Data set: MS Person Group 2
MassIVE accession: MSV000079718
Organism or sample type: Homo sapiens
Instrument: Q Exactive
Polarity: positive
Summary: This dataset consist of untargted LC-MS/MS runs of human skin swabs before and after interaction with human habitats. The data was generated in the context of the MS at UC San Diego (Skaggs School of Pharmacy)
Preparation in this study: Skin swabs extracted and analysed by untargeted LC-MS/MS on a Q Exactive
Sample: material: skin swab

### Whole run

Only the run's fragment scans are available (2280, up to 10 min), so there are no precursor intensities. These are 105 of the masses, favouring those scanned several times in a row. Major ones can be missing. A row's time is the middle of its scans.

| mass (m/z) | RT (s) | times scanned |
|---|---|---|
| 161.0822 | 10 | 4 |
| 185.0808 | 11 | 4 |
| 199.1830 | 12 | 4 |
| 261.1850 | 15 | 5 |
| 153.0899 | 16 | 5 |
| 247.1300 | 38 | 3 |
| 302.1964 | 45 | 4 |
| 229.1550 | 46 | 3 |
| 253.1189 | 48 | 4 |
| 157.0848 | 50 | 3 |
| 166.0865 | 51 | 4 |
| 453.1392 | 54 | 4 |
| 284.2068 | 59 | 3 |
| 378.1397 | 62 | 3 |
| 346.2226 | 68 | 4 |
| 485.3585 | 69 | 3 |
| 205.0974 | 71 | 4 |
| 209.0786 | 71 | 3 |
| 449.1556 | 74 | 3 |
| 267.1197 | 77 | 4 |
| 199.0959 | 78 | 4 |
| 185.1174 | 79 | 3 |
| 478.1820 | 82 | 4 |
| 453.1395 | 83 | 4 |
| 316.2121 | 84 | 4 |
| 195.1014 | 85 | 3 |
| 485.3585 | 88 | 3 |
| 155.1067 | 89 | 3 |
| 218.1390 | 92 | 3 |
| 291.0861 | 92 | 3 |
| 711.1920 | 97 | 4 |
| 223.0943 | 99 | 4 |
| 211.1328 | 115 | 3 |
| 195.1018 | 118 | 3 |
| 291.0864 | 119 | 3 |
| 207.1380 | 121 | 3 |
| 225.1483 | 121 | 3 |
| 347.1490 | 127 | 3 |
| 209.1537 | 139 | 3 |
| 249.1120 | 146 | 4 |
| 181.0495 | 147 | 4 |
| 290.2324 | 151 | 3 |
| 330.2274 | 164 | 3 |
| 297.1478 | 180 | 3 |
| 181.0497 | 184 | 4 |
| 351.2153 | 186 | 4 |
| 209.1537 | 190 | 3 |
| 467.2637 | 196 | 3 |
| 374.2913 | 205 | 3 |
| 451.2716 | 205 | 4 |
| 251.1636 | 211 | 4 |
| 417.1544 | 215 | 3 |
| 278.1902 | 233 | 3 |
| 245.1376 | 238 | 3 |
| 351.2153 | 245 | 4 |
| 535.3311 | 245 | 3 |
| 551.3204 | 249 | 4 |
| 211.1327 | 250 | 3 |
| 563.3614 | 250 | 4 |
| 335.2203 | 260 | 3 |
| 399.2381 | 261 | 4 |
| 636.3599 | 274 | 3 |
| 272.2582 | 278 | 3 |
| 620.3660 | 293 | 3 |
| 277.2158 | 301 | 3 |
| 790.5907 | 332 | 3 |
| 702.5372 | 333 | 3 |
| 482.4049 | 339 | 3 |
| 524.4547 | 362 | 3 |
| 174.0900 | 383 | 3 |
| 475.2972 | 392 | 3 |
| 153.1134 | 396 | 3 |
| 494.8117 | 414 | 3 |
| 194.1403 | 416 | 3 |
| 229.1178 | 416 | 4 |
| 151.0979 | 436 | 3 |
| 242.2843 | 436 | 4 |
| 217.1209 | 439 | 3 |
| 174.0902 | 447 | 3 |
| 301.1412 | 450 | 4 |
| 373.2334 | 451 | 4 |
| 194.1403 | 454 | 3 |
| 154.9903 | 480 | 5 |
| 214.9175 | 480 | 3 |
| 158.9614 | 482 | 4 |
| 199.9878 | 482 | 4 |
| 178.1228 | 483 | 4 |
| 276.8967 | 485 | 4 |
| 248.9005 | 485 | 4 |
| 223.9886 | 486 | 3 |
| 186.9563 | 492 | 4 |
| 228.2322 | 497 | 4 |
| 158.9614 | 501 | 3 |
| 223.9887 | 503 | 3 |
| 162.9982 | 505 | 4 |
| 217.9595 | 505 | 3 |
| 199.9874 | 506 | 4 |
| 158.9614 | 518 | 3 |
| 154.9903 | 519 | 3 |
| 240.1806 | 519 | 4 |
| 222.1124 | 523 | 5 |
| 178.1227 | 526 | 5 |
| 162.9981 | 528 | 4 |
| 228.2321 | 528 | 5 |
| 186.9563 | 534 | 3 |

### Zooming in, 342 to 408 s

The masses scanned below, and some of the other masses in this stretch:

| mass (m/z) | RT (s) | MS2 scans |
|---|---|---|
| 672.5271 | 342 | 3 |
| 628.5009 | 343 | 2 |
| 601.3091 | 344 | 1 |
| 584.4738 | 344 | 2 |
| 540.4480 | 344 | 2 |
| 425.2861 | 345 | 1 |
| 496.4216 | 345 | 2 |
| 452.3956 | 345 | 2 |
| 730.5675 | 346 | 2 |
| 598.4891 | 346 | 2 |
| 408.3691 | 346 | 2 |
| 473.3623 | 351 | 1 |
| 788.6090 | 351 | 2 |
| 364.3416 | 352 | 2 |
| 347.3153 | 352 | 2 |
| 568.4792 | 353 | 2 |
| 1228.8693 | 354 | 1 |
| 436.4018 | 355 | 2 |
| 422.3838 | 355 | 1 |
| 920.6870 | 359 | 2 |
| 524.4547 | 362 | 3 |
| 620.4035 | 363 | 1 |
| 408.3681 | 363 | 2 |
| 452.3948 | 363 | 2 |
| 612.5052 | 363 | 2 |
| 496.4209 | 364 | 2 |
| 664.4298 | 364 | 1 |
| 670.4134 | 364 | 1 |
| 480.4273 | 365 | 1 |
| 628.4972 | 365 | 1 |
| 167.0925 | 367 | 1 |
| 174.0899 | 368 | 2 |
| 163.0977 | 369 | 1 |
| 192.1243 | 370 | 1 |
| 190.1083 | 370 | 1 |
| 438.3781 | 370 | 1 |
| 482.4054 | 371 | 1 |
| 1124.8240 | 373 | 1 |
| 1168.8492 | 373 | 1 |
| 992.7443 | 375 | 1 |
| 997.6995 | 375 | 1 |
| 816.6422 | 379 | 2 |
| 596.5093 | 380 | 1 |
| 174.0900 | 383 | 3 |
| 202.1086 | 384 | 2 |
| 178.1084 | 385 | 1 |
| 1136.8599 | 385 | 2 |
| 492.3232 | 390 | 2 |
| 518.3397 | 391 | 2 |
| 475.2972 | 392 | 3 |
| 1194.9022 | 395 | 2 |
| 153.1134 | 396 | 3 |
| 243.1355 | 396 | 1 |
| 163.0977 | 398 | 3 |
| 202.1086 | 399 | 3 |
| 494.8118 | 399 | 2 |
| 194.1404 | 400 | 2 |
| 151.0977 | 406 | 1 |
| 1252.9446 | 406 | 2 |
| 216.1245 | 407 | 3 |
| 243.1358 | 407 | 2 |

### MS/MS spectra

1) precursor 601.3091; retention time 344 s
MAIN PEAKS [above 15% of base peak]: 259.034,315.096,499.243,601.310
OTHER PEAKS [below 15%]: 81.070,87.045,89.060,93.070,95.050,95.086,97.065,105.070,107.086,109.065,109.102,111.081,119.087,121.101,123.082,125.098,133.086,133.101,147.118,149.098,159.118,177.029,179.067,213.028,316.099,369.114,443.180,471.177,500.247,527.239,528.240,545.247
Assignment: Likely formula C28H51O10P ([M+Na]+, ion C28H51NaO10P+). Another ion of the same compound would help confirm this.
Annotated peaks: 81.070 C6H9+; 87.045 C4H7O2+; 89.060 C4H9O2+; 93.070 C7H9+; 95.050 C6H7O+; 95.086 C7H11+; 97.065 C6H9O+; 105.070 C8H9+; 107.086 C8H11+; 109.065 C7H9O+; 109.102 C8H13+; 111.081 C7H11O+; 121.101 C9H13+; 133.086 C6H13O3+; 133.101 C10H13+; 177.029 C4H11NaO4P+; 179.067 C8H12NaO3+; 213.028 C7H11NaO4P+; 259.034 C8H13NaO6P+; 315.096 C12H21NaO6P+; 443.180 C19H33NaO8P+; 471.177 C20H33NaO9P+; 499.243 C23H41NaO8P+; 527.239 C24H41NaO9P+ (loss of C4H10O); 545.247 C24H43NaO10P+ (loss of C4H8); 601.310 C28H51NaO10P+ precursor

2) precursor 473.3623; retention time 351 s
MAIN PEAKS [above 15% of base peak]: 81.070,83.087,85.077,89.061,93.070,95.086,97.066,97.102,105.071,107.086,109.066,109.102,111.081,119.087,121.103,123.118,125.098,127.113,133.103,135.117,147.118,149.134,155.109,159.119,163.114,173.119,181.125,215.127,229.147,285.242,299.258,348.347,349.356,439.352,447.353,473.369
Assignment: Low-mass fragments fit 135.117 C10H15+, 111.081 C7H11O+, 109.102 C8H13+, 107.086 C8H11+, 95.086 C7H11+, 93.070 C7H9+, 81.070 C6H9+.

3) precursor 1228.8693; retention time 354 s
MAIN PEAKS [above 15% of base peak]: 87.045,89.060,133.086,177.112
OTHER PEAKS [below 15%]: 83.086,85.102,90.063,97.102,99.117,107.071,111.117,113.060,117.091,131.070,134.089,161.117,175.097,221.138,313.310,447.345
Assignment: Likely formula C60H122O23 ([M+NH4]+, ion C60H126NO23+).
Candidates for C60H122O23 [M+NH4]+, with the chance of each: CCCCCCCCCCCCCCCCOCCOCCOCCOCCOCCOCCOCCOCCOCCOCCOCCOCCOCCOCCOCCOCCOCCOCCOCCOCCOCCOCCO (34%); CCCCCCCCCCCCCCC(C)OCCOCCOCCOCCOCCOCCOCCOCCOCCOCCOCCOCCOCCOCCOCCOCCOCCOCCOCCOCCOCCOCCO (in silico) (3%); none of these (63%)
Annotated peaks: 85.102 C6H13+; 87.045 C4H7O2+; 89.060 C4H9O2+; 97.102 C7H13+; 117.091 C6H13O2+; 131.070 C6H11O3+; 133.086 C6H13O3+; 177.112 C8H17O4+

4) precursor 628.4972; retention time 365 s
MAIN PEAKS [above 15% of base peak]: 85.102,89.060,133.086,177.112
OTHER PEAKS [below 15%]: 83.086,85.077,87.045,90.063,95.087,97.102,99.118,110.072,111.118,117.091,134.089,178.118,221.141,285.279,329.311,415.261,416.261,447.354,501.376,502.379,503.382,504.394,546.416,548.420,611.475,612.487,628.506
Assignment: Level 3: related to the [M+NH4]+ ion of Polidocanol, CCCCCCCCCCCCOCCOCCOCCOCCOCCOCCOCCOCCOCCO, with +C2H4 (+28.0313 Da). 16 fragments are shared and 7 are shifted. Likely C32H66O10, observed as [M+NH4]+. The scaffold is a hypothesis.
Annotated peaks: 83.086 C6H11+; 85.102 C6H13+; 87.045 C4H7O2+; 89.060 C4H9O2+; 97.102 C7H13+; 117.091 C6H13O2+; 133.086 C6H13O3+; 177.112 C8H17O4+; 285.279 C18H37O2+; 611.475 C32H67O10+ (loss of NH3); 628.506 C32H70NO10+ precursor

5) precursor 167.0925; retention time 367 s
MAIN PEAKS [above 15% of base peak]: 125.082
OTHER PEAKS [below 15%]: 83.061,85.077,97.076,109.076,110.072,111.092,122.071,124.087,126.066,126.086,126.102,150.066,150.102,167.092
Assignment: Likely formula C7H10N4O ([M+H]+, ion C7H11N4O+). Likely class: Organonitrogen compounds.
Candidates for C7H10N4O [M+H]+, with the chance of each: CC(=O)Nc1nc(C)nc(C)n1 (in silico) (6%); CC(=O)Nc1nnc(C)c(C)n1 (in silico) (5%); N-[6-(methylamino)pyrimidin-4-yl]acetamide, CNc1cc(NC(C)=O)ncn1 (4%); none of these (85%)
Annotated peaks: 109.076 C6H9N2+ (loss of CH2N2O); 124.087 C6H10N3+ (loss of HNCO); 125.082 C5H9N4+ (loss of C2H2O); 167.092 C7H11N4O+ precursor

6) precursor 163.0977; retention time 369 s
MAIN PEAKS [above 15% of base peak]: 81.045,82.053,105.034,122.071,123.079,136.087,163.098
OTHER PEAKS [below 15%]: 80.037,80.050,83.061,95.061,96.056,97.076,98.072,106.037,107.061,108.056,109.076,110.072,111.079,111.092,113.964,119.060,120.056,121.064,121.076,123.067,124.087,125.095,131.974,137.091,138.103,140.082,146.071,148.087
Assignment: Composition C8H11N4+; not identified further.
Annotated peaks: 81.045 C4H5N2+ (loss of C4H6N2); 83.061 C4H7N2+ (loss of C4H4N2); 95.061 C5H7N2+ (loss of C3H4N2); 97.076 C5H9N2+ (loss of C3H2N2); 98.072 C4H8N3+ (loss of C4H3N); 107.061 C6H7N2+ (loss of C2H4N2); 110.072 C5H8N3+ (loss of C3H3N); 120.056 C6H6N3+ (loss of C2H5N); 121.076 C7H9N2+ (loss of CH2N2); 122.071 C6H8N3+ (loss of C2H3N); 124.087 C6H10N3+ (loss of C2HN); 136.087 C7H10N3+ (loss of HCN); 146.071 C8H8N3+ (loss of NH3); 163.098 C8H11N4+ precursor

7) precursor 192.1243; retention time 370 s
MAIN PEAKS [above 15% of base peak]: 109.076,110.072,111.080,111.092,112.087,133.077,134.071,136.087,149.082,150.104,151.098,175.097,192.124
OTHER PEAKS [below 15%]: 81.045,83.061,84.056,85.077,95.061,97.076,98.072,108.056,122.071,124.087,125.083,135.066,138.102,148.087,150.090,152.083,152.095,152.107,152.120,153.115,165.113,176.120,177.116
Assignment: Composition C9H14N5+; not identified further.
Annotated peaks: 81.045 C4H5N2+; 83.061 C4H7N2+; 84.056 C3H6N3+; 85.077 C4H9N2+; 95.061 C5H7N2+ (loss of C4H7N3); 97.076 C5H9N2+ (loss of C4H5N3); 98.072 C4H8N3+ (loss of C5H6N2); 108.056 C5H6N3+ (loss of C4H8N2); 109.076 C6H9N2+ (loss of C3H5N3); 110.072 C5H8N3+ (loss of C4H6N2); 111.092 C6H11N2+ (loss of C3H3N3); 112.087 C5H10N3+ (loss of C4H4N2); 122.071 C6H8N3+ (loss of C3H6N2); 124.087 C6H10N3+ (loss of C3H4N2); 125.083 C5H9N4+ (loss of C4H5N); 134.071 C7H8N3+ (loss of C2H6N2); 136.087 C7H10N3+ (loss of C2H4N2); 138.102 C7H12N3+ (loss of C2H2N2); 148.087 C8H10N3+ (loss of CH4N2); 149.082 C7H9N4+ (loss of C2H5N); 150.090 C7H10N4+•; 151.098 C7H11N4+ (loss of C2H3N); 152.107 C7H12N4+•; 165.113 C8H13N4+ (loss of HCN); 175.097 C9H11N4+ (loss of NH3); 192.124 C9H14N5+ precursor

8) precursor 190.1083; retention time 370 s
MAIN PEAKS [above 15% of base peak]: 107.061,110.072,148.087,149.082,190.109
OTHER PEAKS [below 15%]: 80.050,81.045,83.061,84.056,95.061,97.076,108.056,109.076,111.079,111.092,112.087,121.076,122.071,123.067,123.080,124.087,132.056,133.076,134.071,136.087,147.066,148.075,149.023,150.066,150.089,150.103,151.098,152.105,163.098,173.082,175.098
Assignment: Composition C9H12N5+; not identified further.
Annotated peaks: 80.050 C5H6N+; 81.045 C4H5N2+; 83.061 C4H7N2+; 95.061 C5H7N2+ (loss of C4H5N3); 107.061 C6H7N2+ (loss of C3H5N3); 108.056 C5H6N3+ (loss of C4H6N2); 109.076 C6H9N2+ (loss of C3H3N3); 110.072 C5H8N3+ (loss of C4H4N2); 112.087 C5H10N3+ (loss of C4H2N2); 122.071 C6H8N3+ (loss of C3H4N2); 124.087 C6H10N3+ (loss of C3H2N2); 132.056 C7H6N3+ (loss of C2H6N2); 133.076 C8H9N2+ (loss of CH3N3); 134.071 C7H8N3+ (loss of C2H4N2); 136.087 C7H10N3+ (loss of C2H2N2); 148.087 C8H10N3+ (loss of CH2N2); 149.082 C7H9N4+ (loss of C2H3N); 150.103 C8H12N3+ (loss of CN2); 151.098 C7H11N4+ (loss of C2HN); 163.098 C8H11N4+ (loss of HCN); 173.082 C9H9N4+ (loss of NH3); 190.109 C9H12N5+ precursor

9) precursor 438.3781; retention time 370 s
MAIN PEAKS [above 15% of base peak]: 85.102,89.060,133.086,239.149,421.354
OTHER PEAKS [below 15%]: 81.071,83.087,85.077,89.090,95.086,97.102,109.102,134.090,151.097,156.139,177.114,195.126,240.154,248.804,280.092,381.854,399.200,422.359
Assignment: Likely formula C23H48O6 ([M+NH4]+, ion C23H52NO6+). Likely class: Organooxygen compounds.
Annotated peaks: 83.087 C6H11+; 85.102 C6H13+; 95.086 C7H11+; 151.097 C6H15O4+; 239.149 C10H23O6+; 421.354 C23H49O6+ (loss of NH3)

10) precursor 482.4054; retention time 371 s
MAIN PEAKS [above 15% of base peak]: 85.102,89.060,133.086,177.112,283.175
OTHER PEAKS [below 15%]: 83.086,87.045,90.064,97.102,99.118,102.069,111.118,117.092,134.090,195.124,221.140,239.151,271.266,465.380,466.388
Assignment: Likely formula C25H52O7 ([M+NH4]+, ion C25H56NO7+). Likely class: Organooxygen compounds.
Annotated peaks: 85.102 C6H13+; 283.175 C12H27O7+; 465.380 C25H53O7+ (loss of NH3)

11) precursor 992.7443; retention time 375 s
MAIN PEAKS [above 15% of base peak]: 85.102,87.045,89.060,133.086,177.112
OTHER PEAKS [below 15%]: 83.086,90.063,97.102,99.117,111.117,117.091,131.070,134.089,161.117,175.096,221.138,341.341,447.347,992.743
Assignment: [M+NH4]+ of C50H102O17; a weak lead is CCCCCCCCCCCCCCCCCCOCCOCCOCCOCCOCCOCCOCCOCCOCCOCCOCCOCCOCCOCCOCCOCCO or something close to it.
Annotated peaks: 83.086 C6H11+; 85.102 C6H13+; 87.045 C4H7O2+; 89.060 C4H9O2+; 97.102 C7H13+; 111.117 C8H15+; 117.091 C6H13O2+; 131.070 C6H11O3+; 133.086 C6H13O3+; 177.112 C8H17O4+; 992.743 C50H106NO17+ precursor

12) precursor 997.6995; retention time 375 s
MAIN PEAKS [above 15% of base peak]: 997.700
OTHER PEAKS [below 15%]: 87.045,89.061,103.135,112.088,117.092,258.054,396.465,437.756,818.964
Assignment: Appears at about the same time as scan 11, and together they fit one molecule, C50H102O17, as [M+NH4]+ there and [M+Na]+ here. That would make the ion C50H102NaO17+.
Annotated peaks: 87.045 C4H7O2+; 89.061 C4H9O2+; 997.700 C50H102NaO17+ precursor

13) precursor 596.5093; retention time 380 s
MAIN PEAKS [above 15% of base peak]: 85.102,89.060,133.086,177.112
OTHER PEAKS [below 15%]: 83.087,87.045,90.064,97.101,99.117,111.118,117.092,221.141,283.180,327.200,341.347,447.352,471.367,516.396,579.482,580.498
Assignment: [M+NH4]+ of C32H66O8; a weak lead is CCCCCCCCCCCCCCCCCCOCCOCCOCCOCCOCCOCCOCCO or something close to it. Likely class: Organooxygen compounds.
Annotated peaks: 85.102 C6H13+; 87.045 C4H7O2+; 97.101 C7H13+; 579.482 C32H67O8+ (loss of NH3)

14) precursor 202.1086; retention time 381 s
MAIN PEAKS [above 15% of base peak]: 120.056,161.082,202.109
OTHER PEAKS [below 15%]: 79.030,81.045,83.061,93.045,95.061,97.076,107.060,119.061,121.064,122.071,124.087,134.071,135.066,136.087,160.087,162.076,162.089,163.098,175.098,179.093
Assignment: Composition C10H12N5+; not identified further.
Annotated peaks: 79.030 C4H3N2+; 93.045 C5H5N2+; 120.056 C6H6N3+ (loss of C4H6N2); 122.071 C6H8N3+ (loss of C4H4N2); 134.071 C7H8N3+ (loss of C3H4N2); 136.087 C7H10N3+ (loss of C3H2N2); 161.082 C8H9N4+ (loss of C2H3N); 163.098 C8H11N4+ (loss of C2HN); 202.109 C10H12N5+ precursor

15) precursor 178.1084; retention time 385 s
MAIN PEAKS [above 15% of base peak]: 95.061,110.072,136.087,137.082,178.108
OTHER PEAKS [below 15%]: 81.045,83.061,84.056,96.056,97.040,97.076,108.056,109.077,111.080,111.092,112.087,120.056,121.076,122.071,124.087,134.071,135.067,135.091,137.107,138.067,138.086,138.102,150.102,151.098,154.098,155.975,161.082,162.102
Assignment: Composition C8H12N5+; not identified further.
Annotated peaks: 81.045 C4H5N2+ (loss of C4H7N3); 95.061 C5H7N2+ (loss of C3H5N3); 96.056 C4H6N3+ (loss of C4H6N2); 97.076 C5H9N2+ (loss of C3H3N3); 109.077 C6H9N2+ (loss of C2H3N3); 110.072 C5H8N3+ (loss of C3H4N2); 111.092 C6H11N2+ (loss of C2HN3); 112.087 C5H10N3+ (loss of C3H2N2); 120.056 C6H6N3+ (loss of C2H6N2); 122.071 C6H8N3+ (loss of C2H4N2); 136.087 C7H10N3+ (loss of CH2N2); 137.082 C6H9N4+ (loss of C2H3N); 138.102 C7H12N3+ (loss of CN2); 161.082 C8H9N4+ (loss of NH3); 178.108 C8H12N5+ precursor

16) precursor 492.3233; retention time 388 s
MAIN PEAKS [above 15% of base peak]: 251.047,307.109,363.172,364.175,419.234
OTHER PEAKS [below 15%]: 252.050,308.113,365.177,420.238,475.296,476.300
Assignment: Tentatively bis(2,4-ditert-butylphenyl) hydrogen phosphate, CC(C)(C)c1ccc(OP(=O)(O)Oc2ccc(C(C)(C)C)cc2C(C)(C)C)c(C(C)(C)C)c1 (C28H43O4P, [M+NH4]+). Likely class: Organic phosphoric acids and derivatives.
Candidates for C28H43O4P [M+NH4]+, with the chance of each: bis(2,4-ditert-butylphenyl) hydrogen phosphate, CC(C)(C)c1ccc(OP(=O)(O)Oc2ccc(C(C)(C)C)cc2C(C)(C)C)c(C(C)(C)C)c1 (64%); bis(2,6-ditert-butylphenyl) hydrogen phosphate, CC(C)(C)c1cccc(C(C)(C)C)c1OP(=O)(O)Oc1c(C(C)(C)C)cccc1C(C)(C)C (4%); bis(3,5-ditert-butylphenyl) hydrogen phosphate, CC(C)(C)c1cc(OP(=O)(O)Oc2cc(C(C)(C)C)cc(C(C)(C)C)c2)cc(C(C)(C)C)c1 (3%); none of these (29%)
Annotated peaks: 251.047 C12H12O4P+; 307.109 C16H20O4P+; 363.172 C20H28O4P+; 419.234 C24H36O4P+ (loss of C4H11N); 475.296 C28H44O4P+ (loss of NH3)

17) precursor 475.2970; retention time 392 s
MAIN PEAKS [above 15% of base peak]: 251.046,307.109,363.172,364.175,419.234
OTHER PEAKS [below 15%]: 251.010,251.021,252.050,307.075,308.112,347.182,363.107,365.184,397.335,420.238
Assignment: Appears at about the same time as scan 16, and the two masses fit one molecule, C28H43O4P, as [M+NH4]+ there and [M+H]+ here. So this ion is probably C28H44O4P+.
Annotated peaks: 251.046 C12H12O4P+; 307.109 C16H20O4P+; 363.172 C20H28O4P+; 419.234 C24H36O4P+ (loss of C4H8)

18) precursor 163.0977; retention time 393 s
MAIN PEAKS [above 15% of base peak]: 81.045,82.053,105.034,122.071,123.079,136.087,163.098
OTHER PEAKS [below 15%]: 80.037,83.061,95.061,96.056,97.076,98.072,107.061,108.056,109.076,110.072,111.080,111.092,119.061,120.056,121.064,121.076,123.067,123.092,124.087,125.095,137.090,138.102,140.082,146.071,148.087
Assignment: Composition C8H11N4+; not identified further.
Annotated peaks: 81.045 C4H5N2+ (loss of C4H6N2); 83.061 C4H7N2+ (loss of C4H4N2); 95.061 C5H7N2+ (loss of C3H4N2); 97.076 C5H9N2+ (loss of C3H2N2); 98.072 C4H8N3+ (loss of C4H3N); 107.061 C6H7N2+ (loss of C2H4N2); 120.056 C6H6N3+ (loss of C2H5N); 121.076 C7H9N2+ (loss of CH2N2); 122.071 C6H8N3+ (loss of C2H3N); 124.087 C6H10N3+ (loss of C2HN); 136.087 C7H10N3+ (loss of HCN); 146.071 C8H8N3+ (loss of NH3); 163.098 C8H11N4+ precursor

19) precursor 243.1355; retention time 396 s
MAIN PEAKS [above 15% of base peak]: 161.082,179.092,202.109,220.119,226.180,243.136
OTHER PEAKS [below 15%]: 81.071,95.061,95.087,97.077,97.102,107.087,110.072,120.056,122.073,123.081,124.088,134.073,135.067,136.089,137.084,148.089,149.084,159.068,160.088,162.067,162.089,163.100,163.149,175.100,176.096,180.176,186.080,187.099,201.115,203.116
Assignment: Composition C12H15N6+; not identified further. Another ion of the same compound would help confirm this.
Annotated peaks: 81.071 C6H9+; 95.061 C5H7N2+; 120.056 C6H6N3+; 161.082 C8H9N4+ (loss of C4H6N2); 202.109 C10H12N5+ (loss of C2H3N); 243.136 C12H15N6+ precursor

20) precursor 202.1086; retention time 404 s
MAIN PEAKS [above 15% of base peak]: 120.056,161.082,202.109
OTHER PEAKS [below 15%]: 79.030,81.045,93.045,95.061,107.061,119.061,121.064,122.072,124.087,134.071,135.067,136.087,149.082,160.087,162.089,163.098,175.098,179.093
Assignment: Composition C10H12N5+; not identified further.
Annotated peaks: 79.030 C4H3N2+; 93.045 C5H5N2+; 120.056 C6H6N3+ (loss of C4H6N2); 122.072 C6H8N3+ (loss of C4H4N2); 134.071 C7H8N3+ (loss of C3H4N2); 136.087 C7H10N3+ (loss of C3H2N2); 161.082 C8H9N4+ (loss of C2H3N); 163.098 C8H11N4+ (loss of C2HN); 175.098 C9H11N4+ (loss of HCN); 202.109 C10H12N5+ precursor

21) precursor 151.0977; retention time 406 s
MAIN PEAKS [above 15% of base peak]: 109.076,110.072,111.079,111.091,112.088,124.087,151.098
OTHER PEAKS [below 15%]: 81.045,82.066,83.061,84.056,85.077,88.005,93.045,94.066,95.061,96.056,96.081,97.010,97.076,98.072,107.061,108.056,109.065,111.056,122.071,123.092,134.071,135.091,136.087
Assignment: Composition C7H11N4+; not identified further.
Annotated peaks: 82.066 C5H8N+ (loss of C2H3N3); 83.061 C4H7N2+ (loss of C3H4N2); 84.056 C3H6N3+ (loss of C4H5N); 85.077 C4H9N2+ (loss of C3H2N2); 93.045 C5H5N2+ (loss of C2H6N2); 95.061 C5H7N2+ (loss of C2H4N2); 97.076 C5H9N2+ (loss of C2H2N2); 107.061 C6H7N2+ (loss of CH4N2); 109.076 C6H9N2+ (loss of CH2N2); 110.072 C5H8N3+ (loss of C2H3N); 111.091 C6H11N2+ (loss of CN2); 112.088 C5H10N3+ (loss of C2HN); 122.071 C6H8N3+ (loss of CH3N); 124.087 C6H10N3+ (loss of HCN); 134.071 C7H8N3+ (loss of NH3); 151.098 C7H11N4+ precursor

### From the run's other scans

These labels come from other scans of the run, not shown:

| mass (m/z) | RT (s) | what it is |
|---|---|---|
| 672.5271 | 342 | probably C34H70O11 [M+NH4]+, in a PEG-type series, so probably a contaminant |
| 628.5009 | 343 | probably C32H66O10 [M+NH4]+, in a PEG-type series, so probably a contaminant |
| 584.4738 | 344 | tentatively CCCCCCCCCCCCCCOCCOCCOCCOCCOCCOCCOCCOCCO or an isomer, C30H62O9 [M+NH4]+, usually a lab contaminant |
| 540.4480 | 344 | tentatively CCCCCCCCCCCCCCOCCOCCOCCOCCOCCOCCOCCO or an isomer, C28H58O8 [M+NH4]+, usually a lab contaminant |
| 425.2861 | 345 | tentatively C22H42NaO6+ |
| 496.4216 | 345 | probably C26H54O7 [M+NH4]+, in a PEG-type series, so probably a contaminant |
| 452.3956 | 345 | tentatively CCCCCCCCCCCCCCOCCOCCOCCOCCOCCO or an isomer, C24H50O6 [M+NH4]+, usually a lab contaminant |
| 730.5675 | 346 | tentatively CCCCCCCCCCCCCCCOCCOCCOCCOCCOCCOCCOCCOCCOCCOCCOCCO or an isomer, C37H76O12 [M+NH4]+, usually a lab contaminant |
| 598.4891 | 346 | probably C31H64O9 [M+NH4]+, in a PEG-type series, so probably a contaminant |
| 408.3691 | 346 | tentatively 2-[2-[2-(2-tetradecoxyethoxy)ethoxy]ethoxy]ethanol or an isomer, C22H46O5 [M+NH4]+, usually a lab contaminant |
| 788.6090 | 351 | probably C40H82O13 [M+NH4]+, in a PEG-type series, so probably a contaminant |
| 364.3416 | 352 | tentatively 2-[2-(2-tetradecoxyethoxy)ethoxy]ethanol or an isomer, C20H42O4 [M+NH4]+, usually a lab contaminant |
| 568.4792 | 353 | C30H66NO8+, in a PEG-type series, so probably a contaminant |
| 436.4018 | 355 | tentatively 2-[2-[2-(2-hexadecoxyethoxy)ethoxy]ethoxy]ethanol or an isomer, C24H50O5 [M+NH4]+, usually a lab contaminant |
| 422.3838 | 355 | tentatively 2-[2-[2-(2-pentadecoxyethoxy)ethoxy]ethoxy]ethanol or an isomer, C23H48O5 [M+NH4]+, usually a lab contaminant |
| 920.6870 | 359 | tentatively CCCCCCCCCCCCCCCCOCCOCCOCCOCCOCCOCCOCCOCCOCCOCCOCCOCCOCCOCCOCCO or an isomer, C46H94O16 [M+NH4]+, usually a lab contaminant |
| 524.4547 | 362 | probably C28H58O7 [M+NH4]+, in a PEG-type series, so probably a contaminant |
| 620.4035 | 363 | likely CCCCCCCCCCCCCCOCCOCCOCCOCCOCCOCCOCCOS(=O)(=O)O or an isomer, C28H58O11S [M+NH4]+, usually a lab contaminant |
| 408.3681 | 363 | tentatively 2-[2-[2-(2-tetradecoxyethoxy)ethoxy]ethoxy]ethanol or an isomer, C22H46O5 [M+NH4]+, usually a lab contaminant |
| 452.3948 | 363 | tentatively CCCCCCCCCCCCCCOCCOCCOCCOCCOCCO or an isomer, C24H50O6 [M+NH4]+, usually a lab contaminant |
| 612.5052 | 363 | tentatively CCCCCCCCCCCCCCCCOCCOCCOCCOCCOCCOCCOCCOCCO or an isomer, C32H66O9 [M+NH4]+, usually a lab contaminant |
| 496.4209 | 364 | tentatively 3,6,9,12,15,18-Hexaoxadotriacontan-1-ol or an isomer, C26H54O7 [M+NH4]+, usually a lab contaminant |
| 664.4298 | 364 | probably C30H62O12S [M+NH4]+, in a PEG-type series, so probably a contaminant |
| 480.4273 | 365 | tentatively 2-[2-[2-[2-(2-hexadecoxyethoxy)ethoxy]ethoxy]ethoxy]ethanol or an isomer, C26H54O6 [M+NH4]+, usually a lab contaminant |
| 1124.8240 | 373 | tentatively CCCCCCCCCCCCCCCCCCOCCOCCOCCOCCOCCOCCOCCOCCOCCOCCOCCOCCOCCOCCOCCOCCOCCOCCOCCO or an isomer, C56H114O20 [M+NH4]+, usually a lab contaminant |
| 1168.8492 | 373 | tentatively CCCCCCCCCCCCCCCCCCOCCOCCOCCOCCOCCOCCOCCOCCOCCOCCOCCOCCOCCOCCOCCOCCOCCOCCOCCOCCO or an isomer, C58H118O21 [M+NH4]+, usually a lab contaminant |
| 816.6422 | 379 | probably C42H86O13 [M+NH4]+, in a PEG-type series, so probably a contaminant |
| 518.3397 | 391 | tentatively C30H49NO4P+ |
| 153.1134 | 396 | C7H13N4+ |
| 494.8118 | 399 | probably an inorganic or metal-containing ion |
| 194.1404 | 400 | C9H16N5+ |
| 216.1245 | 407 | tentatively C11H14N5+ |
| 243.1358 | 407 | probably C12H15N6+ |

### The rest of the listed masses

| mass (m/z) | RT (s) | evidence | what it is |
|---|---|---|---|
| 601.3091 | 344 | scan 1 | probably C28H51O10P [M+Na]+ |
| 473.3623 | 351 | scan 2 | no label |
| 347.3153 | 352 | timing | probably [M+H]+ of the molecule that gives 364.3416 (tentatively 2-[2-(2-tetradecoxyethoxy)ethoxy]ethanol or an isomer), usually a lab contaminant |
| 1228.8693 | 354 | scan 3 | probably C60H122O23 [M+NH4]+, in a PEG-type series, so probably a contaminant |
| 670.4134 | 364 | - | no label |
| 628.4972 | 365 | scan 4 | probably C32H66O10 [M+NH4]+, in a PEG-type series, so probably a contaminant |
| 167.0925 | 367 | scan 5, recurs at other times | probably C7H10N4O [M+H]+ (perhaps background, or a peak's tail) |
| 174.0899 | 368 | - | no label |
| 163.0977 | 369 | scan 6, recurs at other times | C8H11N4+ (perhaps background, or a peak's tail) |
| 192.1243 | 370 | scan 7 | C9H14N5+ |
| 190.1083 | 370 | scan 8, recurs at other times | C9H12N5+ (perhaps background, or a peak's tail) |
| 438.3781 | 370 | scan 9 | probably C23H48O6 [M+NH4]+ |
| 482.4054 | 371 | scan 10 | probably C25H52O7 [M+NH4]+ |
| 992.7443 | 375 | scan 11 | tentatively CCCCCCCCCCCCCCCCCCOCCOCCOCCOCCOCCOCCOCCOCCOCCOCCOCCOCCOCCOCCOCCOCCO or an isomer, C50H102O17 [M+NH4]+, usually a lab contaminant |
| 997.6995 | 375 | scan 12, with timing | probably [M+Na]+ of the molecule that gives 992.7443 (C50H102O17), usually a lab contaminant |
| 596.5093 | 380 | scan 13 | tentatively CCCCCCCCCCCCCCCCCCOCCOCCOCCOCCOCCOCCOCCO or an isomer, C32H66O8 [M+NH4]+, usually a lab contaminant |
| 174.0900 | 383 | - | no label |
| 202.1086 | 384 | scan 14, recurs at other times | C10H12N5+ (perhaps background, or a peak's tail) |
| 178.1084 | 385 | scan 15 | C8H12N5+ |
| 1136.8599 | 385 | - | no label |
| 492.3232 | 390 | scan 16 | tentatively bis(2,4-ditert-butylphenyl) hydrogen phosphate, C28H43O4P [M+NH4]+, usually a lab contaminant |
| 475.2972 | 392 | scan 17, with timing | probably [M+H]+ of the molecule that gives 492.3232 (C28H43O4P), usually a lab contaminant |
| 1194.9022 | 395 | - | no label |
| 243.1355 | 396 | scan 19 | probably C12H15N6+ |
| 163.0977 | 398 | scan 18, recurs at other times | C8H11N4+ (perhaps background, or a peak's tail) |
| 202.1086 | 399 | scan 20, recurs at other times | C10H12N5+ (perhaps background, or a peak's tail) |
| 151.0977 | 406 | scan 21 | C7H11N4+ |
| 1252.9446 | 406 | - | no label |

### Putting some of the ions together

- At 352 s, 2 masses probably come from one molecule, tentatively 2-[2-(2-tetradecoxyethoxy)ethoxy]ethanol or an isomer (C20H42O4), usually a lab contaminant: 364.3416 [M+NH4]+ and 347.3153 [M+H]+.
- At 375 s, 2 masses probably come from one molecule, tentatively CCCCCCCCCCCCCCCCCCOCCOCCOCCOCCOCCOCCOCCOCCOCCOCCOCCOCCOCCOCCOCCOCCO or an isomer (C50H102O17), usually a lab contaminant: 992.7443 [M+NH4]+ and 997.6995 [M+Na]+.
- At 390 s, 2 masses probably come from one molecule, tentatively bis(2,4-ditert-butylphenyl) hydrogen phosphate (C28H43O4P), usually a lab contaminant: 492.3232 [M+NH4]+ and 475.2972 [M+H]+.